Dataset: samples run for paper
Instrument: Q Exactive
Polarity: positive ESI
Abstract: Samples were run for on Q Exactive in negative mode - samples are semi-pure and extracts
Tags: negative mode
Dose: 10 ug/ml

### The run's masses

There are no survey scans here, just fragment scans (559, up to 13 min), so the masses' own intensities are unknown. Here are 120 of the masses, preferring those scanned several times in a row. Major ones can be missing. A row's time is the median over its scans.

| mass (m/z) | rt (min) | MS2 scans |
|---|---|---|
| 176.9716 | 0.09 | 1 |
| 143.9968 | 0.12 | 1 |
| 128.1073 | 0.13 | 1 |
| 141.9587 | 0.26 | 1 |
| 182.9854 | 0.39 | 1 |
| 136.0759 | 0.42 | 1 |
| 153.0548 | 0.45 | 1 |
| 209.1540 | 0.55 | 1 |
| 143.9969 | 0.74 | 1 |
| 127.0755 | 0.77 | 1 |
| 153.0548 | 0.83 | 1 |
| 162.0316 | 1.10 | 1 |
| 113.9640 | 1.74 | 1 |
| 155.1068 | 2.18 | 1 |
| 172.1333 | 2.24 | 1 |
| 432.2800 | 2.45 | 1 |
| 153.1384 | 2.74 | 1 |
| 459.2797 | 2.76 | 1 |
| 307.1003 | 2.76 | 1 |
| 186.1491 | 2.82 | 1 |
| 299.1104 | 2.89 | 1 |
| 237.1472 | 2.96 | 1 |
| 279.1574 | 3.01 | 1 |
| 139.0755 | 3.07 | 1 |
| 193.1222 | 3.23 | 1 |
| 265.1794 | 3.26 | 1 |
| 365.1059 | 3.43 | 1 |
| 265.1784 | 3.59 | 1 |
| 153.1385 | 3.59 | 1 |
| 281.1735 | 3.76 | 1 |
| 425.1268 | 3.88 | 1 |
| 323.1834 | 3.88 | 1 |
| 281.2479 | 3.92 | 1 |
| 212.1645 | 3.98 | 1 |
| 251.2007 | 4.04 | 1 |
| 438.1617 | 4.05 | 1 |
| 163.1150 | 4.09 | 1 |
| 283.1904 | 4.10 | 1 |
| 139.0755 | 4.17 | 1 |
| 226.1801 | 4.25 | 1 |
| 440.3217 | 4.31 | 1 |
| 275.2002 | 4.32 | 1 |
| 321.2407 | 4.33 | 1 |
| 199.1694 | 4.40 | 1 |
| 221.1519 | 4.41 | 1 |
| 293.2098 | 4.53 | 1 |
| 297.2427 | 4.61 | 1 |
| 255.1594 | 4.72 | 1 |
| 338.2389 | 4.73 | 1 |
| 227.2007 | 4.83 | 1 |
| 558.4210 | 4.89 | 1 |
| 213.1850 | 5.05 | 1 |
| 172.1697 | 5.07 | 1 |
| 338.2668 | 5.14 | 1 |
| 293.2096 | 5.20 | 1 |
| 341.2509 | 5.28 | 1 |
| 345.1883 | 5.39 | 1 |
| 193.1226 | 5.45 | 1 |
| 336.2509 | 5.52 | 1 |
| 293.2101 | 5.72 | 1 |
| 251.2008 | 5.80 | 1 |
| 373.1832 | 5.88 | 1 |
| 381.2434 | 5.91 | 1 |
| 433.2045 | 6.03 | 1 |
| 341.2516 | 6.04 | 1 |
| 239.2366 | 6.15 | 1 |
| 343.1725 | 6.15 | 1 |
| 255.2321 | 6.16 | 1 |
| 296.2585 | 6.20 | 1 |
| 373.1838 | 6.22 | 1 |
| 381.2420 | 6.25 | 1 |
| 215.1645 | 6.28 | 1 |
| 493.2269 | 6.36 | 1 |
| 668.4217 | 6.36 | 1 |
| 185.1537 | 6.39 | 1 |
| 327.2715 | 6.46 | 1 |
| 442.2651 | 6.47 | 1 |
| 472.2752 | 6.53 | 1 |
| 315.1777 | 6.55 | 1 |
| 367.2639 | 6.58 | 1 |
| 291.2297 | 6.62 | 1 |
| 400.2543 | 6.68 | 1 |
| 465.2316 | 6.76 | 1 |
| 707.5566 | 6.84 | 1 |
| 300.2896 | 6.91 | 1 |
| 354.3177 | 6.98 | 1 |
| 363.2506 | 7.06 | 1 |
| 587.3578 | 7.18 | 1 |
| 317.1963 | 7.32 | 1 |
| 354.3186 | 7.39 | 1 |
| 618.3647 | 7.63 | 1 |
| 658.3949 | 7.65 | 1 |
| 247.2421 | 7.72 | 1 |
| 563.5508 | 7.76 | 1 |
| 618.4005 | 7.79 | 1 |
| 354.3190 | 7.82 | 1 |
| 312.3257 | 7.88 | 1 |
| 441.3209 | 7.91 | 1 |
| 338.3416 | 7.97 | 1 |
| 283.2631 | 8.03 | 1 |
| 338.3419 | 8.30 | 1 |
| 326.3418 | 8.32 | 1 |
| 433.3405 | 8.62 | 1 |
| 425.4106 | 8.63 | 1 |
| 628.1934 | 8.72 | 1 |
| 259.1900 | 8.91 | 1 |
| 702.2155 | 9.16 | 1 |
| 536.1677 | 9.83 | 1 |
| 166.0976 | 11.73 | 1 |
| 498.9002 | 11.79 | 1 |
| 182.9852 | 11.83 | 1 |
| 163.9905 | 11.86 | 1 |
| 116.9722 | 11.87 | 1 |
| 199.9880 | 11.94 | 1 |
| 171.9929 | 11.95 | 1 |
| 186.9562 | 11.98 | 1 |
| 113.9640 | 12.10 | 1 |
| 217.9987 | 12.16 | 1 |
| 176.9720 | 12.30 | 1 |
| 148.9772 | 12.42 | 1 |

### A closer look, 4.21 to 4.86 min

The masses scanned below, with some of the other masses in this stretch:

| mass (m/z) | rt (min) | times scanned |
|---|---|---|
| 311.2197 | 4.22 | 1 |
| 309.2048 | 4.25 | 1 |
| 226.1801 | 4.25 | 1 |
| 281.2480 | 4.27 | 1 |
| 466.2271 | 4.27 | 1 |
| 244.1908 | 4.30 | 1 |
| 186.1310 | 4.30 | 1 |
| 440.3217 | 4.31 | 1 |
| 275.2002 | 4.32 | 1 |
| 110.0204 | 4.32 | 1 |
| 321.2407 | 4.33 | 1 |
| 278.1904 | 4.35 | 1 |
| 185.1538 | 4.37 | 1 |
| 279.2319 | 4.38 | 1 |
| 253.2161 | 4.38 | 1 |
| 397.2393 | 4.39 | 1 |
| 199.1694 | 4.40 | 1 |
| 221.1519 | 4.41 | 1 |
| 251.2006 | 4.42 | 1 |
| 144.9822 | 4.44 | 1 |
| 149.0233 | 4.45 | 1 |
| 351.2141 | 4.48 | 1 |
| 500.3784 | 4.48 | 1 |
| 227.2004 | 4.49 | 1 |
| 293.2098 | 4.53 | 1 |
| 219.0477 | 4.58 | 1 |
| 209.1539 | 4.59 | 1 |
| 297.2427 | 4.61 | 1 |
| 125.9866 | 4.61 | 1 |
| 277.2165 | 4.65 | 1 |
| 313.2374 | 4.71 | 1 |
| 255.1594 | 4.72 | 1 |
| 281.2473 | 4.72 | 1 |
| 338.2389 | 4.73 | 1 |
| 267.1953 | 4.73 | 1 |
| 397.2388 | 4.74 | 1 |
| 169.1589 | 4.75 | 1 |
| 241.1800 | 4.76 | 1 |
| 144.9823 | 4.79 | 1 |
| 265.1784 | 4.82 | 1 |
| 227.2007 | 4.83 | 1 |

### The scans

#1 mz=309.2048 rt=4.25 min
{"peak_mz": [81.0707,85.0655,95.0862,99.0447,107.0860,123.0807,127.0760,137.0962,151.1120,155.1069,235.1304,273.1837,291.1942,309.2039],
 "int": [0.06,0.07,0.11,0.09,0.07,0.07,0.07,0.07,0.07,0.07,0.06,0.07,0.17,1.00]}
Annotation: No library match. No confident formula. Losses from the precursor: H2O to 291.1942, 2 H2O to 273.1837. Small ions: 155.1069 C9H15O2+, 151.1120 C10H15O+, 127.0760 C7H11O2+, 123.0807 C8H11O+, 107.0860 C8H11+, 99.0447 C5H7O2+, 95.0862 C7H11+, 85.0655 C5H9O+, 81.0707 C6H9+.

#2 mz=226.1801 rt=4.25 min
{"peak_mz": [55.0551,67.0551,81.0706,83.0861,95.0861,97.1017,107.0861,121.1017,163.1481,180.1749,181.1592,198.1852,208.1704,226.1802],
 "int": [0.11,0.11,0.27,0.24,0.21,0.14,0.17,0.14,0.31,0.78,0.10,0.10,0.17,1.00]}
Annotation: The ion is C13H24NO2+.
Fragment ions: 226.1802: C13H24NO2+ precursor; 208.1704: C13H22NO+ (H2O lost); 198.1852: C12H24NO+ (CO lost); 181.1592: C12H21O+ (CH3NO lost); 180.1749: C12H22N+ (CH2O2 lost); 163.1481: C12H19+ (CH5NO2 lost); 121.1017: C9H13+ (C4H11NO2 lost); 107.0861: C8H11+ (C5H13NO2 lost); 97.1017: C7H13+ (C6H11NO2 lost); 95.0861: C7H11+ (C6H13NO2 lost); 83.0861: C6H11+ (C7H13NO2 lost); 81.0706: C6H9+ (C7H15NO2 lost); 67.0551: C5H7+ (C8H17NO2 lost); 55.0551: C4H7+ (C9H17NO2 lost)

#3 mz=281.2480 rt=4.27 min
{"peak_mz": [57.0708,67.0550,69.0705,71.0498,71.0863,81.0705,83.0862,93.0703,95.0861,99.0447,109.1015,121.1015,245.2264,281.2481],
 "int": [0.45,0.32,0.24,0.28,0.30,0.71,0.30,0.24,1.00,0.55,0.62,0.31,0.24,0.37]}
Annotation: The ion is C18H33O2+.
Fragment ions: 281.2481: C18H33O2+ precursor; 245.2264: C18H29+ (2 H2O lost); 121.1015: C9H13+ (C9H20O2 lost); 109.1015: C8H13+ (C10H20O2 lost); 99.0447: C5H7O2+ (C13H26 lost); 95.0861: C7H11+ (C11H22O2 lost); 93.0703: C7H9+ (C11H24O2 lost); 83.0862: C6H11+ (C12H22O2 lost); 81.0705: C6H9+; 71.0863: C5H11+; 71.0498: C4H7O+; 69.0705: C5H9+; 67.0550: C5H7+; 57.0708: C4H9+

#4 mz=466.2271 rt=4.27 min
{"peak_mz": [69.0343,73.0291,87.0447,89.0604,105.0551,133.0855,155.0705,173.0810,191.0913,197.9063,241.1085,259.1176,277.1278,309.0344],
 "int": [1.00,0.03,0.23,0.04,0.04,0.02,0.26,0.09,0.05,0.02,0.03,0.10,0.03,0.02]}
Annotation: [M+NH4]+ of C20H32O11; best candidate, uncertain: CC(O)CC(=O)OC(C)CC(=O)OC(C)CC(=O)OC(C)CC(=O)OC(C)CC(=O)O. Likely class: Carboxylic acids and derivatives.
Possible structures for C20H32O11 [M+NH4]+ (probability): CC(O)CC(=O)OC(C)CC(=O)OC(C)CC(=O)OC(C)CC(=O)OC(C)CC(=O)O, p=0.68; not listed, p=0.32
Fragment ions: 191.0913: C8H15O5+; 173.0810: C8H13O4+; 155.0705: C8H11O3+; 105.0551: C4H9O3+; 89.0604: C4H9O2+; 87.0447: C4H7O2+; 69.0343: C4H5O+

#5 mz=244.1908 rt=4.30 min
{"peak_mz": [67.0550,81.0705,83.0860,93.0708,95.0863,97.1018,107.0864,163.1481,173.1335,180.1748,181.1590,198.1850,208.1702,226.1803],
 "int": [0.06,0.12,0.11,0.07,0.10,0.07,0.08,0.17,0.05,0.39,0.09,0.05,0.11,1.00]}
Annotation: C13H26NO3+; most likely C13H25NO3 as [M+H]+. No structure assigned. Likely class: Fatty Acyls.
Possible structures for C13H25NO3 [M+H]+ (probability): 13-amino-13-oxotridecanoic acid, NC(=O)CCCCCCCCCCCC(=O)O (in silico), p=0.21; not listed, p=0.79
Fragment ions: 226.1803: C13H24NO2+ (H2O lost); 208.1702: C13H22NO+ (2 H2O lost); 181.1590: C12H21O+ (CH5NO2 lost); 180.1748: C12H22N+ (CH2O2 + H2O lost); 173.1335: C13H17+; 163.1481: C12H19+; 107.0864: C8H11+; 97.1018: C7H13+ (C6H13NO3 lost); 95.0863: C7H11+ (C6H15NO3 lost); 93.0708: C7H9+; 83.0860: C6H11+ (C7H15NO3 lost); 81.0705: C6H9+ (C7H17NO3 lost); 67.0550: C5H7+ (C8H19NO3 lost)

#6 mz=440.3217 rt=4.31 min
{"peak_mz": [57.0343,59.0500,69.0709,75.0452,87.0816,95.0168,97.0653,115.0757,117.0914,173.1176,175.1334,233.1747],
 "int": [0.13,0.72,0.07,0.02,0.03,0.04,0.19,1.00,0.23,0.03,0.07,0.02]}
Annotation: C21H46NO8+; most likely C21H42O8 as [M+NH4]+. No structure assigned. Likely class: Organooxygen compounds.
Possible structures for C21H42O8 [M+NH4]+ (probability): CC(O)COC(C)COC(C)COC(C)COC(C)COC(C)COCC1CO1 (in silico), p=0.10; CC(=O)COC(C)COC(C)COC(C)COC(C)COC(C)COC(C)CO (in silico), p=0.03; not listed, p=0.87
Fragment ions: 175.1334: C9H19O3+; 117.0914: C6H13O2+; 115.0757: C6H11O2+; 97.0653: C6H9O+; 69.0709: C5H9+; 59.0500: C3H7O+; 57.0343: C3H5O+

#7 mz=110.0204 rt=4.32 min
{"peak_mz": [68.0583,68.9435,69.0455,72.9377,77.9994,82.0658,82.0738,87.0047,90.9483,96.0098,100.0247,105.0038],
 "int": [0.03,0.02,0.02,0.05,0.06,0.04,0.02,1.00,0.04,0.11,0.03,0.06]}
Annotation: Likely inorganic or metal-containing ion.

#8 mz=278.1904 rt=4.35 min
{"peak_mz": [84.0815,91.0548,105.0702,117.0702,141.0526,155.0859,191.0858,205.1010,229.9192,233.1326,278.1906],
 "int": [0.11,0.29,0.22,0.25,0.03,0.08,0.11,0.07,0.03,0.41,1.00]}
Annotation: Amitriptyline, C20H23N, [M+H]+, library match (level 2). SMILES C1(=CCCN(C)C)c2ccccc2CCc2ccccc21. Belongs to Dibenzocycloheptenes.
Fragment ions: 278.1906: C20H24N+ precursor; 233.1326: C18H17+ (C2H7N lost); 191.0858: C15H11+ (C5H13N lost); 155.0859: C12H11+ (C8H13N lost); 117.0702: C9H9+ (C11H15N lost); 105.0702: C8H9+ (C12H15N lost); 91.0548: C7H7+ benzyl/tropylium; 84.0815: C5H10N+ (C15H14 lost)

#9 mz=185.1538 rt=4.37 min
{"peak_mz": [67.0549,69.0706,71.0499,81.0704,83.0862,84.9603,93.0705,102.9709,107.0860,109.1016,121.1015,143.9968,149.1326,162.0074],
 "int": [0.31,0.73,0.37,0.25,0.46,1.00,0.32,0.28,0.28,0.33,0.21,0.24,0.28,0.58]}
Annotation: C11H21O2+; most likely C11H20O2 as [M+H]+. No structure assigned.
Fragment ions: 149.1326: C11H17+ (2 H2O lost); 121.1015: C9H13+; 109.1016: C8H13+ (C3H8O2 lost); 107.0860: C8H11+; 93.0705: C7H9+; 83.0862: C6H11+ (C5H10O2 lost); 81.0704: C6H9+ (C5H12O2 lost); 71.0499: C4H7O+ (C7H14O lost); 69.0706: C5H9+ (C6H12O2 lost); 67.0549: C5H7+ (C6H14O2 lost)

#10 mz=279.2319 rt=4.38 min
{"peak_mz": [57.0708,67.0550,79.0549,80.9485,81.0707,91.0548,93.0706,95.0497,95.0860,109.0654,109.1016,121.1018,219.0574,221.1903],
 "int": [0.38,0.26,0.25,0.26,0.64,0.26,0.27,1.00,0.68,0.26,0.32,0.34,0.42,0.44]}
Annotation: The ion is C18H31O2+.
Fragment ions: 221.1903: C15H25O+ (C3H6O lost); 121.1018: C9H13+ (C9H18O2 lost); 109.1016: C8H13+ (C10H18O2 lost); 109.0654: C7H9O+ (C11H22O lost); 95.0860: C7H11+ (C11H20O2 lost); 95.0497: C6H7O+ (C12H24O lost); 93.0706: C7H9+ (C11H22O2 lost); 91.0548: C7H7+ (C11H24O2 lost); 81.0707: C6H9+ (C12H22O2 lost); 79.0549: C6H7+; 67.0550: C5H7+; 57.0708: C4H9+

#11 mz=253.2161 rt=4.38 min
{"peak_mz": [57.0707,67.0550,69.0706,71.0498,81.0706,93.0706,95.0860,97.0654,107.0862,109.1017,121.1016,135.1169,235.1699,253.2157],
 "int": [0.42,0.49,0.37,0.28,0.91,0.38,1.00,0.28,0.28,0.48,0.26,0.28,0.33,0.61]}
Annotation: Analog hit: FA 18:1 | [M+H]+ | delta -30.0470 | -C2H6. So [M+H]+ of C16H28O2. Treat the relationship as a lead only.
Fragment ions: 253.2157: C16H29O2+ precursor; 135.1169: C10H15+ (C6H14O2 lost); 121.1016: C9H13+ (C7H16O2 lost); 109.1017: C8H13+ (C8H16O2 lost); 107.0862: C8H11+ (C8H18O2 lost); 97.0654: C6H9O+ (C10H20O lost); 95.0860: C7H11+ (C9H18O2 lost); 93.0706: C7H9+ (C9H20O2 lost); 81.0706: C6H9+ (C10H20O2 lost); 71.0498: C4H7O+ (C12H22O lost); 69.0706: C5H9+ (C11H20O2 lost); 67.0550: C5H7+ (C11H22O2 lost); 57.0707: C4H9+ (C12H20O2 lost)

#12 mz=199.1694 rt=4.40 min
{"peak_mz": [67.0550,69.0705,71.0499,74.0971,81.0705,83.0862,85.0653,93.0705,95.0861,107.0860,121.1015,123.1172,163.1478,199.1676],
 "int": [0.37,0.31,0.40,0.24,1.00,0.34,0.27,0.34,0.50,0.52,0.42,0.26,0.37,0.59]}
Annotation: Level 2: 12-Hydroxy lauric acid | C12H24O3 | [M+H-H2O]+ | O=C(O)CCCCCCCCCCCO In shorthand, FA 12:0;O. Alternative with the same formula: 3-hydroxylauric acid. Belongs to Hydroxy acids and derivatives.
Fragment ions: 163.1478: C12H19+ (2 H2O lost); 123.1172: C9H15+ (C3H8O2 lost); 121.1015: C9H13+; 107.0860: C8H11+; 95.0861: C7H11+ (C5H12O2 lost); 93.0705: C7H9+; 85.0653: C5H9O+ (C7H14O lost); 83.0862: C6H11+ (C6H12O2 lost); 81.0705: C6H9+ (C6H14O2 lost); 71.0499: C4H7O+ (C8H16O lost); 69.0705: C5H9+ (C7H14O2 lost); 67.0550: C5H7+ (C7H16O2 lost)

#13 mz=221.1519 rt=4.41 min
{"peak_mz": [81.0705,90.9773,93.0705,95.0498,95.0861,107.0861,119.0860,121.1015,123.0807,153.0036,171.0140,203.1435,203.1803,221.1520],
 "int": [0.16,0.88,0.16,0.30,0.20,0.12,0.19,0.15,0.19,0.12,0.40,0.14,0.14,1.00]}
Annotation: C12H22NaO2+; most likely C12H22O2 as [M+Na]+. No structure assigned. This ion alone may not settle the call.
Fragment ions: 221.1520: C12H22NaO2+ precursor; 123.0807: C8H11O+; 121.1015: C9H13+; 119.0860: C9H11+; 107.0861: C8H11+; 95.0861: C7H11+ (C5H11NaO2 lost); 95.0498: C6H7O+; 93.0705: C7H9+; 81.0705: C6H9+ (C6H13NaO2 lost)

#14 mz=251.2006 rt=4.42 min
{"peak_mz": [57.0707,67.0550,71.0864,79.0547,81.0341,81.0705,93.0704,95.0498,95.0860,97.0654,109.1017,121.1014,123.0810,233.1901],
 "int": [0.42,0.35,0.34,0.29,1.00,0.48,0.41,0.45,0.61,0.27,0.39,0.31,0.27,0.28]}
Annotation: The ion is C16H27O2+.
Fragment ions: 233.1901: C16H25O+ (H2O lost); 123.0810: C8H11O+ (C8H16O lost); 121.1014: C9H13+ (C7H14O2 lost); 109.1017: C8H13+ (C8H14O2 lost); 97.0654: C6H9O+ (C10H18O lost); 95.0860: C7H11+ (C9H16O2 lost); 95.0498: C6H7O+ (C10H20O lost); 93.0704: C7H9+ (C9H18O2 lost); 81.0705: C6H9+ (C10H18O2 lost); 81.0341: C5H5O+ (C11H22O lost); 79.0547: C6H7+ (C10H20O2 lost); 71.0864: C5H11+ (C11H16O2 lost); 67.0550: C5H7+ (C11H20O2 lost); 57.0707: C4H9+ (C12H18O2 lost)

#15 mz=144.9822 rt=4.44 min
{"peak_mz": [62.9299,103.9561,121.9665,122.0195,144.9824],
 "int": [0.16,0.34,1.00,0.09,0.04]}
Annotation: Likely inorganic or metal-containing ion.

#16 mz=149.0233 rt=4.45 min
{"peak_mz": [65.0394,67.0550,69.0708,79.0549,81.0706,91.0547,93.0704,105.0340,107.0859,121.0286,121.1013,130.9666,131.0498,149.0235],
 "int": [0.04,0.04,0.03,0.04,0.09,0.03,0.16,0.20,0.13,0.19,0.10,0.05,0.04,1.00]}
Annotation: The ion is C8H5O3+.

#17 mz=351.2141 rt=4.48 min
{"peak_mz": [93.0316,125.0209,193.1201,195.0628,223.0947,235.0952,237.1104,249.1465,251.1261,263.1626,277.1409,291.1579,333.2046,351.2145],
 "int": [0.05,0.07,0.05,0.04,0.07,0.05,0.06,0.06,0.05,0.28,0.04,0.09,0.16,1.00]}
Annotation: Best ion formula, uncertain: C18H32NaO5+.
Fragment ions: 351.2145: C18H32NaO5+ precursor; 333.2046: C18H30NaO4+ (H2O lost); 291.1579: C15H24NaO4+ (C3H8O lost); 263.1626: C14H24NaO3+ (C4H8O2 lost); 251.1261: C12H20NaO4+ (C6H12O lost); 249.1465: C13H22NaO3+ (C5H10O2 lost); 237.1104: C11H18NaO4+ (C7H14O lost); 235.0952: C11H16NaO4+ (C7H16O lost); 223.0947: C10H16NaO4+ (C8H16O lost); 195.0628: C8H12NaO4+ (C10H20O lost); 193.1201: C10H18NaO2+ (C8H14O3 lost); 125.0209: C4H6NaO3+; 93.0316: C4H6NaO+

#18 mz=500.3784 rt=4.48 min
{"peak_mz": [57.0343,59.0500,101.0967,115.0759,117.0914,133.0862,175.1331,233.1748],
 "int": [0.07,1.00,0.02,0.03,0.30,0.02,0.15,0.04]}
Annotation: Likely PPG (8), CC(O)COC(C)COC(C)COC(C)COC(C)COC(C)COC(C)COC(C)CO (C24H50O9, [M+NH4]+). Likely class: Organooxygen compounds.
Possible structures for C24H50O9 [M+NH4]+ (probability): PPG (8), CC(O)COC(C)COC(C)COC(C)COC(C)COC(C)COC(C)COC(C)CO, p=0.72; CC(O)COC(C)COC(C)COC(C)COCC(C)OCC(C)OCC(C)OCC(C)O, p=0.06; not listed, p=0.22
Fragment ions: 175.1331: C9H19O3+; 117.0914: C6H13O2+; 59.0500: C3H7O+; 57.0343: C3H5O+

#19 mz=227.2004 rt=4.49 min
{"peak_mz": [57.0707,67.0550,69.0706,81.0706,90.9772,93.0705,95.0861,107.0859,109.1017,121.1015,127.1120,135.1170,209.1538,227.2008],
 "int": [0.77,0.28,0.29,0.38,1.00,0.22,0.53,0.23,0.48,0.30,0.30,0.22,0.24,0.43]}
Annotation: C14H27O2+; most likely C14H26O2 as [M+H]+. No structure assigned. Likely class: Fatty Acyls.
Fragment ions: 227.2008: C14H27O2+ precursor; 127.1120: C8H15O+ (C6H12O lost); 121.1015: C9H13+; 109.1017: C8H13+ (C6H14O2 lost); 107.0859: C8H11+; 95.0861: C7H11+ (C7H16O2 lost); 93.0705: C7H9+; 81.0706: C6H9+ (C8H18O2 lost); 69.0706: C5H9+ (C9H18O2 lost); 67.0550: C5H7+ (C9H20O2 lost); 57.0707: C4H9+ (C10H18O2 lost)

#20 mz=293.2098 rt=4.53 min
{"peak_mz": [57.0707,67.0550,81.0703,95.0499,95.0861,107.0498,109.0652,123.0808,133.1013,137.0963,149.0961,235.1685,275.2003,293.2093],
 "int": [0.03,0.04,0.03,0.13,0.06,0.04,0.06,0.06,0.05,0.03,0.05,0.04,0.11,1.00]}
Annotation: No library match. No confident formula. Losses from the precursor: H2O to 275.2003. Small ions: 137.0963 C9H13O+, 133.1013 C10H13+, 123.0808 C8H11O+, 109.0652 C7H9O+, 107.0498 C7H7O+, 95.0861 C7H11+, 81.0703 C6H9+, 67.0550 C5H7+, 57.0707 C4H9+.

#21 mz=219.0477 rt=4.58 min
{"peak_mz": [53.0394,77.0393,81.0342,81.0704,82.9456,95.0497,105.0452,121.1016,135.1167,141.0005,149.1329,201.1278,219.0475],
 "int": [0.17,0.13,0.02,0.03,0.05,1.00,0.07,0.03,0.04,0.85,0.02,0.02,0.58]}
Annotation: Likely Diphenylsulfone, O=S(=O)(c1ccccc1)c1ccccc1 (C12H10O2S, [M+H]+). Likely class: Benzene and substituted derivatives.
Possible structures for C12H10O2S [M+H]+ (probability): Diphenylsulfone, O=S(=O)(c1ccccc1)c1ccccc1, p=0.89; not listed, p=0.11
Fragment ions: 219.0475: C12H11O2S+ precursor; 141.0005: C6H5O2S+ (piece *S(=O)(=O)c1ccccc1); 95.0497: C6H7O+ (C6H4OS lost); 77.0393: C6H5+ phenyl; 53.0394: C4H5+ (C8H6O2S lost)

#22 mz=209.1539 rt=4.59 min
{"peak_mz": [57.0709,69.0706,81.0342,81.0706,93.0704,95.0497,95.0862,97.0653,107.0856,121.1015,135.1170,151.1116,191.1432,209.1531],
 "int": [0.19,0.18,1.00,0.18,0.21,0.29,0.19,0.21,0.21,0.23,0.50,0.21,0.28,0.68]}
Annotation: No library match. No confident formula. Losses from the precursor: H2O to 191.1432. Small ions: 135.1170 C10H15+, 121.1015 C9H13+, 107.0856 C8H11+, 97.0653 C6H9O+, 95.0862 C7H11+, 95.0497 C6H7O+, 93.0704 C7H9+, 81.0706 C6H9+, 81.0342 C5H5O+, 69.0706 C5H9+.

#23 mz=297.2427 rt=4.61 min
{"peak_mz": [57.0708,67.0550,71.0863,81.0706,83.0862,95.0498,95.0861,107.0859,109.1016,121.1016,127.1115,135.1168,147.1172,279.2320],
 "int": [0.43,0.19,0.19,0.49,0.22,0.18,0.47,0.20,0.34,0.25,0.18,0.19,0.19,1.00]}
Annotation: The ion is C18H33O3+.
Fragment ions: 279.2320: C18H31O2+ (H2O lost); 147.1172: C11H15+; 135.1168: C10H15+ (C8H18O3 lost); 127.1115: C8H15O+ (C10H18O2 lost); 121.1016: C9H13+ (C9H20O3 lost); 109.1016: C8H13+ (C10H20O3 lost); 107.0859: C8H11+ (C10H22O3 lost); 95.0861: C7H11+; 95.0498: C6H7O+; 83.0862: C6H11+; 81.0706: C6H9+; 71.0863: C5H11+; 67.0550: C5H7+; 57.0708: C4H9+

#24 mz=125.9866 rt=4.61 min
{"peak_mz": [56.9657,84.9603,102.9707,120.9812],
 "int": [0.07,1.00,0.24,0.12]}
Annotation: Likely calcium adduct ion: CaC3H4NO2+.

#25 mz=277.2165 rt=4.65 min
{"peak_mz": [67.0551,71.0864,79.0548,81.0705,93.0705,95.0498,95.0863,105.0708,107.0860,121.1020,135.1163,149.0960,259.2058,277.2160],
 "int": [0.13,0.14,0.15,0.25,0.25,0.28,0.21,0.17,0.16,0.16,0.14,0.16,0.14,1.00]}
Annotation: The ion is C18H29O2+.
Fragment ions: 277.2160: C18H29O2+ precursor; 259.2058: C18H27O+ (H2O lost); 149.0960: C10H13O+ (C8H16O lost); 121.1020: C9H13+ (C9H16O2 lost); 107.0860: C8H11+ (C10H18O2 lost); 105.0708: C8H9+ (C10H20O2 lost); 95.0863: C7H11+ (C11H18O2 lost); 95.0498: C6H7O+ (C12H22O lost); 93.0705: C7H9+ (C11H20O2 lost); 81.0705: C6H9+ (C12H20O2 lost); 79.0548: C6H7+ (C12H22O2 lost); 71.0864: C5H11+; 67.0551: C5H7+

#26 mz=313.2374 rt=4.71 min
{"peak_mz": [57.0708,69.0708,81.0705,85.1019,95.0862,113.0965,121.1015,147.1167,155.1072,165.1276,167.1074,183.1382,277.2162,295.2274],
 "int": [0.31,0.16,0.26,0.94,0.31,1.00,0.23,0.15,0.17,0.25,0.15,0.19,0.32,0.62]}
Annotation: The ion is C18H33O4+.
Possible structures for C18H32O4 [M+H]+ (probability): 10,12-dioxooctadecanoic acid, CCCCCCC(=O)CC(=O)CCCCCCCCC(=O)O, p=0.13; not listed, p=0.87
Fragment ions: 295.2274: C18H31O3+ (H2O lost); 277.2162: C18H29O2+ (2 H2O lost); 183.1382: C11H19O2+ (C7H14O2 lost); 167.1074: C10H15O2+ (C8H18O2 lost); 165.1276: C11H17O+ (C7H16O3 lost); 155.1072: C9H15O2+ (C9H18O2 lost); 147.1167: C11H15+; 121.1015: C9H13+ (C9H20O4 lost); 113.0965: C7H13O+; 95.0862: C7H11+; 85.1019: C6H13+; 81.0705: C6H9+; 69.0708: C5H9+; 57.0708: C4H9+

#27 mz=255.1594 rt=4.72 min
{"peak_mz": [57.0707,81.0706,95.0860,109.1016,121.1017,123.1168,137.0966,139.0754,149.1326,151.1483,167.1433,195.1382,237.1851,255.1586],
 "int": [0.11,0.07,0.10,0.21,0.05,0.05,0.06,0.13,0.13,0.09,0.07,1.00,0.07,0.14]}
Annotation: The ion is C14H23O4+.
Fragment ions: 255.1586: C14H23O4+ precursor; 195.1382: C12H19O2+ (C2H4O2 lost); 167.1433: C11H19O+ (C3H4O3 lost); 151.1483: C11H19+ (C3H4O4 lost); 149.1326: C11H17+ (C3H6O4 lost); 139.0754: C8H11O2+ (C6H12O2 lost); 137.0966: C9H13O+ (C5H10O3 lost); 123.1168: C9H15+ (C5H8O4 lost); 121.1017: C9H13+ (C5H10O4 lost); 109.1016: C8H13+ (C6H10O4 lost); 95.0860: C7H11+ (C7H12O4 lost); 81.0706: C6H9+ (C8H14O4 lost); 57.0707: C4H9+ (C10H14O4 lost)

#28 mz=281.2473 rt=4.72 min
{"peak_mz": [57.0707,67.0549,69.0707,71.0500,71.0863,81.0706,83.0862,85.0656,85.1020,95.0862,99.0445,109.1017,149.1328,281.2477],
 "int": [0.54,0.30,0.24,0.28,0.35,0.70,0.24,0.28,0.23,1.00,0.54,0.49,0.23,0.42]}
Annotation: The ion is C18H33O2+.
Fragment ions: 281.2477: C18H33O2+ precursor; 149.1328: C11H17+ (C7H16O2 lost); 109.1017: C8H13+ (C10H20O2 lost); 99.0445: C5H7O2+ (C13H26 lost); 95.0862: C7H11+ (C11H22O2 lost); 85.1020: C6H13+ (C12H20O2 lost); 85.0656: C5H9O+ (C13H24O lost); 83.0862: C6H11+ (C12H22O2 lost); 81.0706: C6H9+; 71.0863: C5H11+; 71.0500: C4H7O+; 69.0707: C5H9+; 67.0549: C5H7+; 57.0707: C4H9+

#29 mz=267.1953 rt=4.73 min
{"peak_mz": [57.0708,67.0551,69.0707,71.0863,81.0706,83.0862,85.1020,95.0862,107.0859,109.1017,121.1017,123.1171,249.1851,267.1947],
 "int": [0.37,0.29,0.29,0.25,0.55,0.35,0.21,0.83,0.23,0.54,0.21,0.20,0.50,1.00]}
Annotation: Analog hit: FA 18:2;O | [M+H]+ | delta -30.0470 | -C2H6. Ion C16H27O3+, neutral C16H26O3. The formula is firmer than the structure.
Fragment ions: 267.1947: C16H27O3+ precursor; 249.1851: C16H25O2+ (H2O lost); 123.1171: C9H15+ (C7H12O3 lost); 121.1017: C9H13+ (C7H14O3 lost); 109.1017: C8H13+ (C8H14O3 lost); 107.0859: C8H11+ (C8H16O3 lost); 95.0862: C7H11+ (C9H16O3 lost); 85.1020: C6H13+ (C10H14O3 lost); 83.0862: C6H11+ (C10H16O3 lost); 81.0706: C6H9+ (C10H18O3 lost); 71.0863: C5H11+ (C11H16O3 lost); 69.0707: C5H9+ (C11H18O3 lost); 67.0551: C5H7+; 57.0708: C4H9+

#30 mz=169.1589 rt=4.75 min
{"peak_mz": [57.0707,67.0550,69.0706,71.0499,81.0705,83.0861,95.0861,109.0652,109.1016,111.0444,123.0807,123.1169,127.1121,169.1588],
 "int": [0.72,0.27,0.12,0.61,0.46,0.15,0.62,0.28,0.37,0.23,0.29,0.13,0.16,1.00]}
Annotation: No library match. No confident formula. Losses from the precursor: C3H6 to 127.1121, C2H6O to 123.1169. Small ions: 127.1121 C8H15O+, 123.1169 C9H15+, 109.1016 C8H13+, 95.0861 C7H11+, 83.0861 C6H11+, 81.0705 C6H9+, 71.0499 C4H7O+, 69.0706 C5H9+, 67.0550 C5H7+.

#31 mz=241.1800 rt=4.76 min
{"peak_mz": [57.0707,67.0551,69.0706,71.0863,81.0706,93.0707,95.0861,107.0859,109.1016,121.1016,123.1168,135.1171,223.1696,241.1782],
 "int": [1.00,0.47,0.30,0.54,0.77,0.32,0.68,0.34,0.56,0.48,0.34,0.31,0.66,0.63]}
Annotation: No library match. No confident formula. Losses from the precursor: H2O to 223.1696. Small ions: 135.1171 C10H15+, 123.1168 C9H15+, 121.1016 C9H13+, 109.1016 C8H13+, 107.0859 C8H11+, 95.0861 C7H11+, 93.0707 C7H9+, 81.0706 C6H9+, 71.0863 C5H11+, 69.0706 C5H9+.

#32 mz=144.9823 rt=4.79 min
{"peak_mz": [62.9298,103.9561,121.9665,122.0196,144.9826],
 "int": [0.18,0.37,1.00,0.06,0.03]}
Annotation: Likely inorganic or metal-containing ion.

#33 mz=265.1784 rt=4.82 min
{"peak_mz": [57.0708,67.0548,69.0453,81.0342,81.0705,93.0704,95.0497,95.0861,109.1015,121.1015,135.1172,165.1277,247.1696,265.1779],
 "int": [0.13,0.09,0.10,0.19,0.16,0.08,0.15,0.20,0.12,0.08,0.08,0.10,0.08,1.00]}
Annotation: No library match. No confident formula. Losses from the precursor: H2O to 247.1696. Small ions: 165.1277 C11H17O+, 135.1172 C10H15+, 121.1015 C9H13+, 109.1015 C8H13+, 95.0861 C7H11+, 95.0497 C6H7O+, 93.0704 C7H9+, 81.0705 C6H9+, 67.0548 C5H7+.

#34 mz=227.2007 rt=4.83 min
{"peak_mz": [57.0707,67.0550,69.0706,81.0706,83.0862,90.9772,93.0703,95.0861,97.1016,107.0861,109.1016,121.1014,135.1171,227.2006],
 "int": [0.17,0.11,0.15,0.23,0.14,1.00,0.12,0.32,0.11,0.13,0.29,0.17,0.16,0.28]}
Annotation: C14H27O2+; most likely C14H26O2 as [M+H]+. No structure assigned.
Fragment ions: 227.2006: C14H27O2+ precursor; 121.1014: C9H13+; 109.1016: C8H13+ (C6H14O2 lost); 107.0861: C8H11+; 97.1016: C7H13+ (C7H14O2 lost); 95.0861: C7H11+ (C7H16O2 lost); 93.0703: C7H9+; 83.0862: C6H11+ (C8H16O2 lost); 81.0706: C6H9+ (C8H18O2 lost); 69.0706: C5H9+ (C9H18O2 lost); 67.0550: C5H7+ (C9H20O2 lost); 57.0707: C4H9+ (C10H18O2 lost)

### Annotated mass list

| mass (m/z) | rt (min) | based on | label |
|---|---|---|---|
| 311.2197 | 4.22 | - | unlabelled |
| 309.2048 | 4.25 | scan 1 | unlabelled |
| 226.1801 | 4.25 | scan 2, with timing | probably [M+H-H2O]+ of the molecule that gives 244.1908 (C13H25NO3) |
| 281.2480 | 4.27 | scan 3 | C18H33O2+ |
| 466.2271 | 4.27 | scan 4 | tentatively CC(O)CC(=O)OC(C)CC(=O)OC(C)CC(=O)OC(C)CC(=O)OC(C)CC(=O)O, C20H32O11 [M+NH4]+ |
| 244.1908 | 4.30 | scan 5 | probably C13H25NO3 [M+H]+ |
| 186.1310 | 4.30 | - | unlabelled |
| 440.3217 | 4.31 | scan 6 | probably C21H42O8 [M+NH4]+ |
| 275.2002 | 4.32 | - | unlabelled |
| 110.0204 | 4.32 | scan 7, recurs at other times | probably an inorganic or metal-containing ion (perhaps background, or a peak's tail) |
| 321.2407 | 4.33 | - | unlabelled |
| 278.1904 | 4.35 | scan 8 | putatively Amitriptyline, C20H23N [M+H]+ |
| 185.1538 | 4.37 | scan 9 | probably C11H20O2 [M+H]+ |
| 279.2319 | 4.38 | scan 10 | C18H31O2+ |
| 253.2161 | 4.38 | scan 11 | probably C16H28O2 [M+H]+ |
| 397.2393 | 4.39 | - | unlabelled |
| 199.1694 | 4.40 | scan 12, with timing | putatively 12-Hydroxy lauric acid or an isomer, C12H24O3 [M+H-H2O]+, though it may just be [M+H]+ of the molecule that gives 221.1519 (C12H22O2) |
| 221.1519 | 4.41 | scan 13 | probably C12H22O2 [M+Na]+ |
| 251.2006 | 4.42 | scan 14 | C16H27O2+ |
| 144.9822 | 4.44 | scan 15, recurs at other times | probably an inorganic or metal-containing ion (perhaps background, or a peak's tail) |
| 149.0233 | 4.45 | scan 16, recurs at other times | probably C8H5O3+ (perhaps background, or a peak's tail) |
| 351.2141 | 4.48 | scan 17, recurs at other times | tentatively C18H32NaO5+ (perhaps background, or a peak's tail) |
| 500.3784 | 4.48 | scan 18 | likely PPG (8), C24H50O9 [M+NH4]+, usually a lab contaminant |
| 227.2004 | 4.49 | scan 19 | probably C14H26O2 [M+H]+ |
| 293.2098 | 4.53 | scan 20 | unlabelled |
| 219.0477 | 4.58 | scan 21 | likely Diphenylsulfone, C12H10O2S [M+H]+, usually a lab contaminant |
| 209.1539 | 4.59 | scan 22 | unlabelled |
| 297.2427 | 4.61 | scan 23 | C18H33O3+ |
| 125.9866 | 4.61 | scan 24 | probably a calcium adduct ion |
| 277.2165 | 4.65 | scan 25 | C18H29O2+ |
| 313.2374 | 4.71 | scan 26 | C18H33O4+ |
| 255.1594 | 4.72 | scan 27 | C14H23O4+ |
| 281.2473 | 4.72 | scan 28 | C18H33O2+ |
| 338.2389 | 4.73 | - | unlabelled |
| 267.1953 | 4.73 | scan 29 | probably C16H26O3 [M+H]+ |
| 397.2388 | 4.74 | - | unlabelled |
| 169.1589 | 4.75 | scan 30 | unlabelled |
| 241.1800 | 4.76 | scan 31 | unlabelled |
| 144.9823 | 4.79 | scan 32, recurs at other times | probably an inorganic or metal-containing ion (perhaps background, or a peak's tail) |
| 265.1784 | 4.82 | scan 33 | unlabelled |
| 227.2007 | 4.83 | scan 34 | probably C14H26O2 [M+H]+ |

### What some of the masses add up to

- At 4.30 min, 2 masses probably come from one molecule, C13H25NO3: 244.1908 [M+H]+ and 226.1801 [M+H-H2O]+.